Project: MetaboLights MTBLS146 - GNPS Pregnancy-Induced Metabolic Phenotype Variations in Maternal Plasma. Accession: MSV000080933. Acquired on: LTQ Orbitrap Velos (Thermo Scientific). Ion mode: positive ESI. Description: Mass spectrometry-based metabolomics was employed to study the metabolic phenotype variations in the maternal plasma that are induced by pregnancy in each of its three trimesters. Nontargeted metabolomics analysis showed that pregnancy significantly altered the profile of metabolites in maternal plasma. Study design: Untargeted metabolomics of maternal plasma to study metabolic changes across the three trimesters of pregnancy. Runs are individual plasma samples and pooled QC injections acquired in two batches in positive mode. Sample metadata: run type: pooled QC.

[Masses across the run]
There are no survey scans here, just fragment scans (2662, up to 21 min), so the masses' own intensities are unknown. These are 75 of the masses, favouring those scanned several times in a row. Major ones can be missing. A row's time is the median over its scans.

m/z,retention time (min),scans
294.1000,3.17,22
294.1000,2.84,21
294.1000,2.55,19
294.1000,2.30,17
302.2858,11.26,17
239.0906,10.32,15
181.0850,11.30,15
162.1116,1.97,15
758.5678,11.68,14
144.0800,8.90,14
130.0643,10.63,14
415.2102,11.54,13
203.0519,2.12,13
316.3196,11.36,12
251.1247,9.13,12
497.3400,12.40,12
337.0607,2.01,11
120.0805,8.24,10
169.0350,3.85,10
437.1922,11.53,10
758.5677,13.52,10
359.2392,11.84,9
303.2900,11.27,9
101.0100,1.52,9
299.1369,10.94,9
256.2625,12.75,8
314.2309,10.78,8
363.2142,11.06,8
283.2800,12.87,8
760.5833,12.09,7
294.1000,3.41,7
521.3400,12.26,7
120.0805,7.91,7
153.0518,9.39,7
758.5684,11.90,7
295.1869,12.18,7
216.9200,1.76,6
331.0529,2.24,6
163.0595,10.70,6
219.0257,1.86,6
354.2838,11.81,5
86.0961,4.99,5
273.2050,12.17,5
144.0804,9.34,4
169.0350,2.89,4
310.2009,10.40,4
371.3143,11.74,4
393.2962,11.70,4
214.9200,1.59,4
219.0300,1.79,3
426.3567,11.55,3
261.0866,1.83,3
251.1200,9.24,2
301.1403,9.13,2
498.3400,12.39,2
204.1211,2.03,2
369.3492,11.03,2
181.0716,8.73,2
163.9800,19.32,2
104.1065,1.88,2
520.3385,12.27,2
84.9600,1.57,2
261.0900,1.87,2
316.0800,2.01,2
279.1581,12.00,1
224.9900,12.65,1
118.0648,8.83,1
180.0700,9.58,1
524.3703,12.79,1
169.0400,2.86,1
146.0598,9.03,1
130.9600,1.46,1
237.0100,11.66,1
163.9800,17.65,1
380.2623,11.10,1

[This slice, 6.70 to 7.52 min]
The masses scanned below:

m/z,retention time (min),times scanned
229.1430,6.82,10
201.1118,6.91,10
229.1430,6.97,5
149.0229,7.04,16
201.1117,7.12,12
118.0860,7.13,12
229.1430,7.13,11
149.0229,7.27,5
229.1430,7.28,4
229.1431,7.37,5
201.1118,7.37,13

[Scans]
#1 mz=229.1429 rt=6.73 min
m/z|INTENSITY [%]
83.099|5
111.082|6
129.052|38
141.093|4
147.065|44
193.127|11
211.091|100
The ion is C12H21O4+. This scan alone may not settle the call. Some main peaks are unassigned, so the spectrum may be mixed.

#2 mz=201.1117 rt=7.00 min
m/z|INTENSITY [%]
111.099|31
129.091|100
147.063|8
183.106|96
Ion formula probably C10H17O4+. This scan alone may not settle the call. Some main peaks are unassigned, so the spectrum may be mixed.

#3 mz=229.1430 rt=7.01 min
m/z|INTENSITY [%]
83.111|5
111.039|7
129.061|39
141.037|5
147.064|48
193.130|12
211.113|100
The ion is C12H21O4+. This scan alone may not settle the call. Some main peaks are unassigned, so the spectrum may be mixed.

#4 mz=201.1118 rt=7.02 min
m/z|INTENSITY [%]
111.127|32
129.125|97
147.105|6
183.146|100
Ion formula probably C10H17O4+. This scan alone may not settle the call. Some main peaks are unassigned, so the spectrum may be mixed.

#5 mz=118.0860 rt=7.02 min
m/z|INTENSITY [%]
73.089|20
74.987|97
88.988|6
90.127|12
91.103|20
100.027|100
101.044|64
Ion formula probably C5H12NO2+. Some main peaks are unassigned, so the spectrum may be mixed.

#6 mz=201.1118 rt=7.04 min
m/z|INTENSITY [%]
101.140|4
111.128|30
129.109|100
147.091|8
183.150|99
Ion formula probably C10H17O4+. This scan alone may not settle the call. Some main peaks are unassigned, so the spectrum may be mixed.

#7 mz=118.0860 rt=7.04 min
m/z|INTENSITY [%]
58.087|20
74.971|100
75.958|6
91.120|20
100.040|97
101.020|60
Ion formula probably C5H12NO2+. Some main peaks are unassigned, so the spectrum may be mixed.

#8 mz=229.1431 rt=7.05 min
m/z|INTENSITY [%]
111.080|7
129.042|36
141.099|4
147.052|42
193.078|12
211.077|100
Ion formula probably C12H21O4+. This scan alone may not settle the call. Some main peaks are unassigned, so the spectrum may be mixed.

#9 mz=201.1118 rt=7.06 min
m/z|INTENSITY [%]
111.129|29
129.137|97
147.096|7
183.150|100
Ion formula probably C10H17O4+. This scan alone may not settle the call. Some main peaks are unassigned, so the spectrum may be mixed.

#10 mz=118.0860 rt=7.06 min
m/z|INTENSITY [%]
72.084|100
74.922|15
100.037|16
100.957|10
The ion is C5H12NO2+.

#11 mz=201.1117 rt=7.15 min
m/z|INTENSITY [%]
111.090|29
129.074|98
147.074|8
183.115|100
Ion formula probably C10H17O4+. This scan alone may not settle the call. Some main peaks are unassigned, so the spectrum may be mixed.

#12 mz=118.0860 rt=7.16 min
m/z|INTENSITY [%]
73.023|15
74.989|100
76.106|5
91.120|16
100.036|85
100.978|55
Ion formula probably C5H12NO2+. Some main peaks are unassigned, so the spectrum may be mixed.

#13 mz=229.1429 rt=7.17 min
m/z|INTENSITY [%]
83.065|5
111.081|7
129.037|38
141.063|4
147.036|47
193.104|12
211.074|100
Ion formula probably C12H21O4+. This scan alone may not settle the call. Some main peaks are unassigned, so the spectrum may be mixed.

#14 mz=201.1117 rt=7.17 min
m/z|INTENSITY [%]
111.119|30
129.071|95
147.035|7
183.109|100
Ion formula probably C10H17O4+. This scan alone may not settle the call. Some main peaks are unassigned, so the spectrum may be mixed.

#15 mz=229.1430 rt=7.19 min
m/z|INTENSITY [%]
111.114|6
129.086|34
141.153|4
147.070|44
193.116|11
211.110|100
Ion formula probably C12H21O4+. This scan alone may not settle the call. Some main peaks are unassigned, so the spectrum may be mixed.

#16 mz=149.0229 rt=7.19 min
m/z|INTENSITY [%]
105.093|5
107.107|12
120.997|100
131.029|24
Ion formula probably C8H5O3+. This scan alone may not settle the call. Some main peaks are unassigned, so the spectrum may be mixed.

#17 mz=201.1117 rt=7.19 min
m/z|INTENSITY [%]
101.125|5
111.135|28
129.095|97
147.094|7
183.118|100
Ion formula probably C10H17O4+. This scan alone may not settle the call. Some main peaks are unassigned, so the spectrum may be mixed.

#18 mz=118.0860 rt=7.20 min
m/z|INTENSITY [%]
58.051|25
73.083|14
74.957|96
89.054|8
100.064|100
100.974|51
Ion formula probably C5H12NO2+. Some main peaks are unassigned, so the spectrum may be mixed.

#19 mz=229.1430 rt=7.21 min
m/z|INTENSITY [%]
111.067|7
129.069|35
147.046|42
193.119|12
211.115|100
Ion formula probably C12H21O4+. This scan alone may not settle the call. Some main peaks are unassigned, so the spectrum may be mixed.

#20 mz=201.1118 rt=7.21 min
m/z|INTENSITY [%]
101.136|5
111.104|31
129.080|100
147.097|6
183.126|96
Ion formula probably C10H17O4+. This scan alone may not settle the call. Some main peaks are unassigned, so the spectrum may be mixed.

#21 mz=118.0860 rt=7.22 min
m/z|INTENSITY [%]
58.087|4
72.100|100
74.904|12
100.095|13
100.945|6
The ion is C5H12NO2+. Some main peaks are unassigned, so the spectrum may be mixed.

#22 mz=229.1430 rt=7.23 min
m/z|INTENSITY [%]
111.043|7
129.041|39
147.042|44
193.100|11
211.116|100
Ion formula probably C12H21O4+. This scan alone may not settle the call. Some main peaks are unassigned, so the spectrum may be mixed.

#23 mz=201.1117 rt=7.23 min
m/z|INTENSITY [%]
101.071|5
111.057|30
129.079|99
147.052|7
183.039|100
Ion formula probably C10H17O4+. This scan alone may not settle the call. Some main peaks are unassigned, so the spectrum may be mixed.

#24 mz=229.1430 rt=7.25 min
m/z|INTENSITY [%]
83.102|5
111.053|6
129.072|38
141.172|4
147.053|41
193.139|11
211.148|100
The ion is C12H21O4+. This scan alone may not settle the call. Some main peaks are unassigned, so the spectrum may be mixed.

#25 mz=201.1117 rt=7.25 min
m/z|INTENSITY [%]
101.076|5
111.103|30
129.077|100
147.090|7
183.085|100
Ion formula probably C10H17O4+. This scan alone may not settle the call. Some main peaks are unassigned, so the spectrum may be mixed.

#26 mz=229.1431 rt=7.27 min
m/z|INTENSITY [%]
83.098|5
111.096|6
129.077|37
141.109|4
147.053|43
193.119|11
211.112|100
The ion is C12H21O4+. This scan alone may not settle the call. Some main peaks are unassigned, so the spectrum may be mixed.

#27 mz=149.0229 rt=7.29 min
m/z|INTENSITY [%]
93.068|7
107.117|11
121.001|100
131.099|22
Ion formula probably C8H5O3+. This scan alone may not settle the call. Some main peaks are unassigned, so the spectrum may be mixed.

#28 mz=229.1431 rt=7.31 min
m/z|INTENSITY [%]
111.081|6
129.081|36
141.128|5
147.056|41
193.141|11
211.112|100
Ion formula probably C12H21O4+. This scan alone may not settle the call. Some main peaks are unassigned, so the spectrum may be mixed.

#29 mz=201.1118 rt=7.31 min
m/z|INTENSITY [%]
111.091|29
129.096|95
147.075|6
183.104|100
Ion formula probably C10H17O4+. This spectrum alone may not be enough to confirm it. Some main peaks are unassigned, so the spectrum may be mixed.

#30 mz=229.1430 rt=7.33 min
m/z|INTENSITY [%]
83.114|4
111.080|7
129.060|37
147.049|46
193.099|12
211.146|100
Ion formula probably C12H21O4+. This scan alone may not settle the call. Some main peaks are unassigned, so the spectrum may be mixed.

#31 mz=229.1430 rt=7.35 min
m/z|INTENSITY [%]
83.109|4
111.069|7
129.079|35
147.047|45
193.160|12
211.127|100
Ion formula probably C12H21O4+. This scan alone may not settle the call. Some main peaks are unassigned, so the spectrum may be mixed.

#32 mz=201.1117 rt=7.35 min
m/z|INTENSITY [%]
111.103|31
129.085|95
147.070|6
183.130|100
Ion formula probably C10H17O4+. This scan alone may not settle the call. Some main peaks are unassigned, so the spectrum may be mixed.

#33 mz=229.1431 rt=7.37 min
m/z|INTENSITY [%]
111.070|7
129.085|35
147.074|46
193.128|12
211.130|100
Ion formula probably C12H21O4+.

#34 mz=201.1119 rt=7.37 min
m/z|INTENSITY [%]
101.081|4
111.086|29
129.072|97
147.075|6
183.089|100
Ion formula probably C10H17O4+. This scan alone may not settle the call. Some main peaks are unassigned, so the spectrum may be mixed.

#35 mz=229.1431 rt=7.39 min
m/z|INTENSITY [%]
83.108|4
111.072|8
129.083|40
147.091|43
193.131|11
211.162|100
Ion formula probably C12H21O4+. This scan alone may not settle the call. Some main peaks are unassigned, so the spectrum may be mixed.

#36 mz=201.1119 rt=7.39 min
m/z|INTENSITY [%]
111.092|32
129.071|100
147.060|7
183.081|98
Ion formula probably C10H17O4+. This scan alone may not settle the call. Some main peaks are unassigned, so the spectrum may be mixed.

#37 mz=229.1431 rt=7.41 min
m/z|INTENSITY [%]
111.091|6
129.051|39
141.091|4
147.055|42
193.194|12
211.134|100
Ion C12H21O4+, likely [M+H]+ of C12H20O4; structure open. This scan alone may not settle the call. (p = 0.72).
Peak formulas, by exact mass:
211.134 C12H19O3+ (loss of H2O)
141.091 C8H13O2+ (loss of C4H8O2)

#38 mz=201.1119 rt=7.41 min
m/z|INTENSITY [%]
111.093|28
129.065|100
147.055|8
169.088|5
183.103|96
Ion formula probably C10H17O4+. This scan alone may not settle the call. Some main peaks are unassigned, so the spectrum may be mixed.

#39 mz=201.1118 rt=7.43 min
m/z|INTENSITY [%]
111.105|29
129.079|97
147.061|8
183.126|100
Ion formula probably C10H17O4+. This scan alone may not settle the call. Some main peaks are unassigned, so the spectrum may be mixed.

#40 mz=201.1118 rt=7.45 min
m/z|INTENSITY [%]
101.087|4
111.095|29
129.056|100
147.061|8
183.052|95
Ion formula probably C10H17O4+. This scan alone may not settle the call. Some main peaks are unassigned, so the spectrum may be mixed.

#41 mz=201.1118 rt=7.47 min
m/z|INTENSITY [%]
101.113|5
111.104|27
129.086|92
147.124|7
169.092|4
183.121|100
Ion formula probably C10H17O4+. This scan alone may not settle the call. Some main peaks are unassigned, so the spectrum may be mixed.

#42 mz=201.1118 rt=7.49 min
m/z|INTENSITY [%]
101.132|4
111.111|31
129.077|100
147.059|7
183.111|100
Ion formula probably C10H17O4+. This scan alone may not settle the call. Some main peaks are unassigned, so the spectrum may be mixed.

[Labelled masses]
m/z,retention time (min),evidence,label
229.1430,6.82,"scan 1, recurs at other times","probably C12H21O4+ (the spectrum may be mixed) (perhaps background, or a peak's tail)"
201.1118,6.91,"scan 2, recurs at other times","tentatively C10H17O4+ (the spectrum may be mixed) (perhaps background, or a peak's tail)"
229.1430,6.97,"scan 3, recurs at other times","probably C12H21O4+ (the spectrum may be mixed) (perhaps background, or a peak's tail)"
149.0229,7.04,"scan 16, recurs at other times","tentatively C8H5O3+ (the spectrum may be mixed) (perhaps background, or a peak's tail)"
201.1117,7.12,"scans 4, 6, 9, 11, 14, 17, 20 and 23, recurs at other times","tentatively C10H17O4+ (the spectrum may be mixed) (perhaps background, or a peak's tail)"
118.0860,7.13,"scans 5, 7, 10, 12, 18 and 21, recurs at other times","tentatively C5H12NO2+ (the spectrum may be mixed) (perhaps background, or a peak's tail)"
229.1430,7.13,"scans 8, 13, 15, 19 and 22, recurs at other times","tentatively C12H21O4+ (the spectrum may be mixed) (perhaps background, or a peak's tail)"
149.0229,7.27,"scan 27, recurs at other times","tentatively C8H5O3+ (the spectrum may be mixed) (perhaps background, or a peak's tail)"
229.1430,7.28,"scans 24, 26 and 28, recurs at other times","probably C12H21O4+ (the spectrum may be mixed) (perhaps background, or a peak's tail)"
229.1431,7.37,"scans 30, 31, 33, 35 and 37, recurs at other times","probably C12H20O4 [M+H]+ (perhaps background, or a peak's tail)"
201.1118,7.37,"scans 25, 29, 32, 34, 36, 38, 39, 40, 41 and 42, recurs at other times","tentatively C10H17O4+ (the spectrum may be mixed) (perhaps background, or a peak's tail)"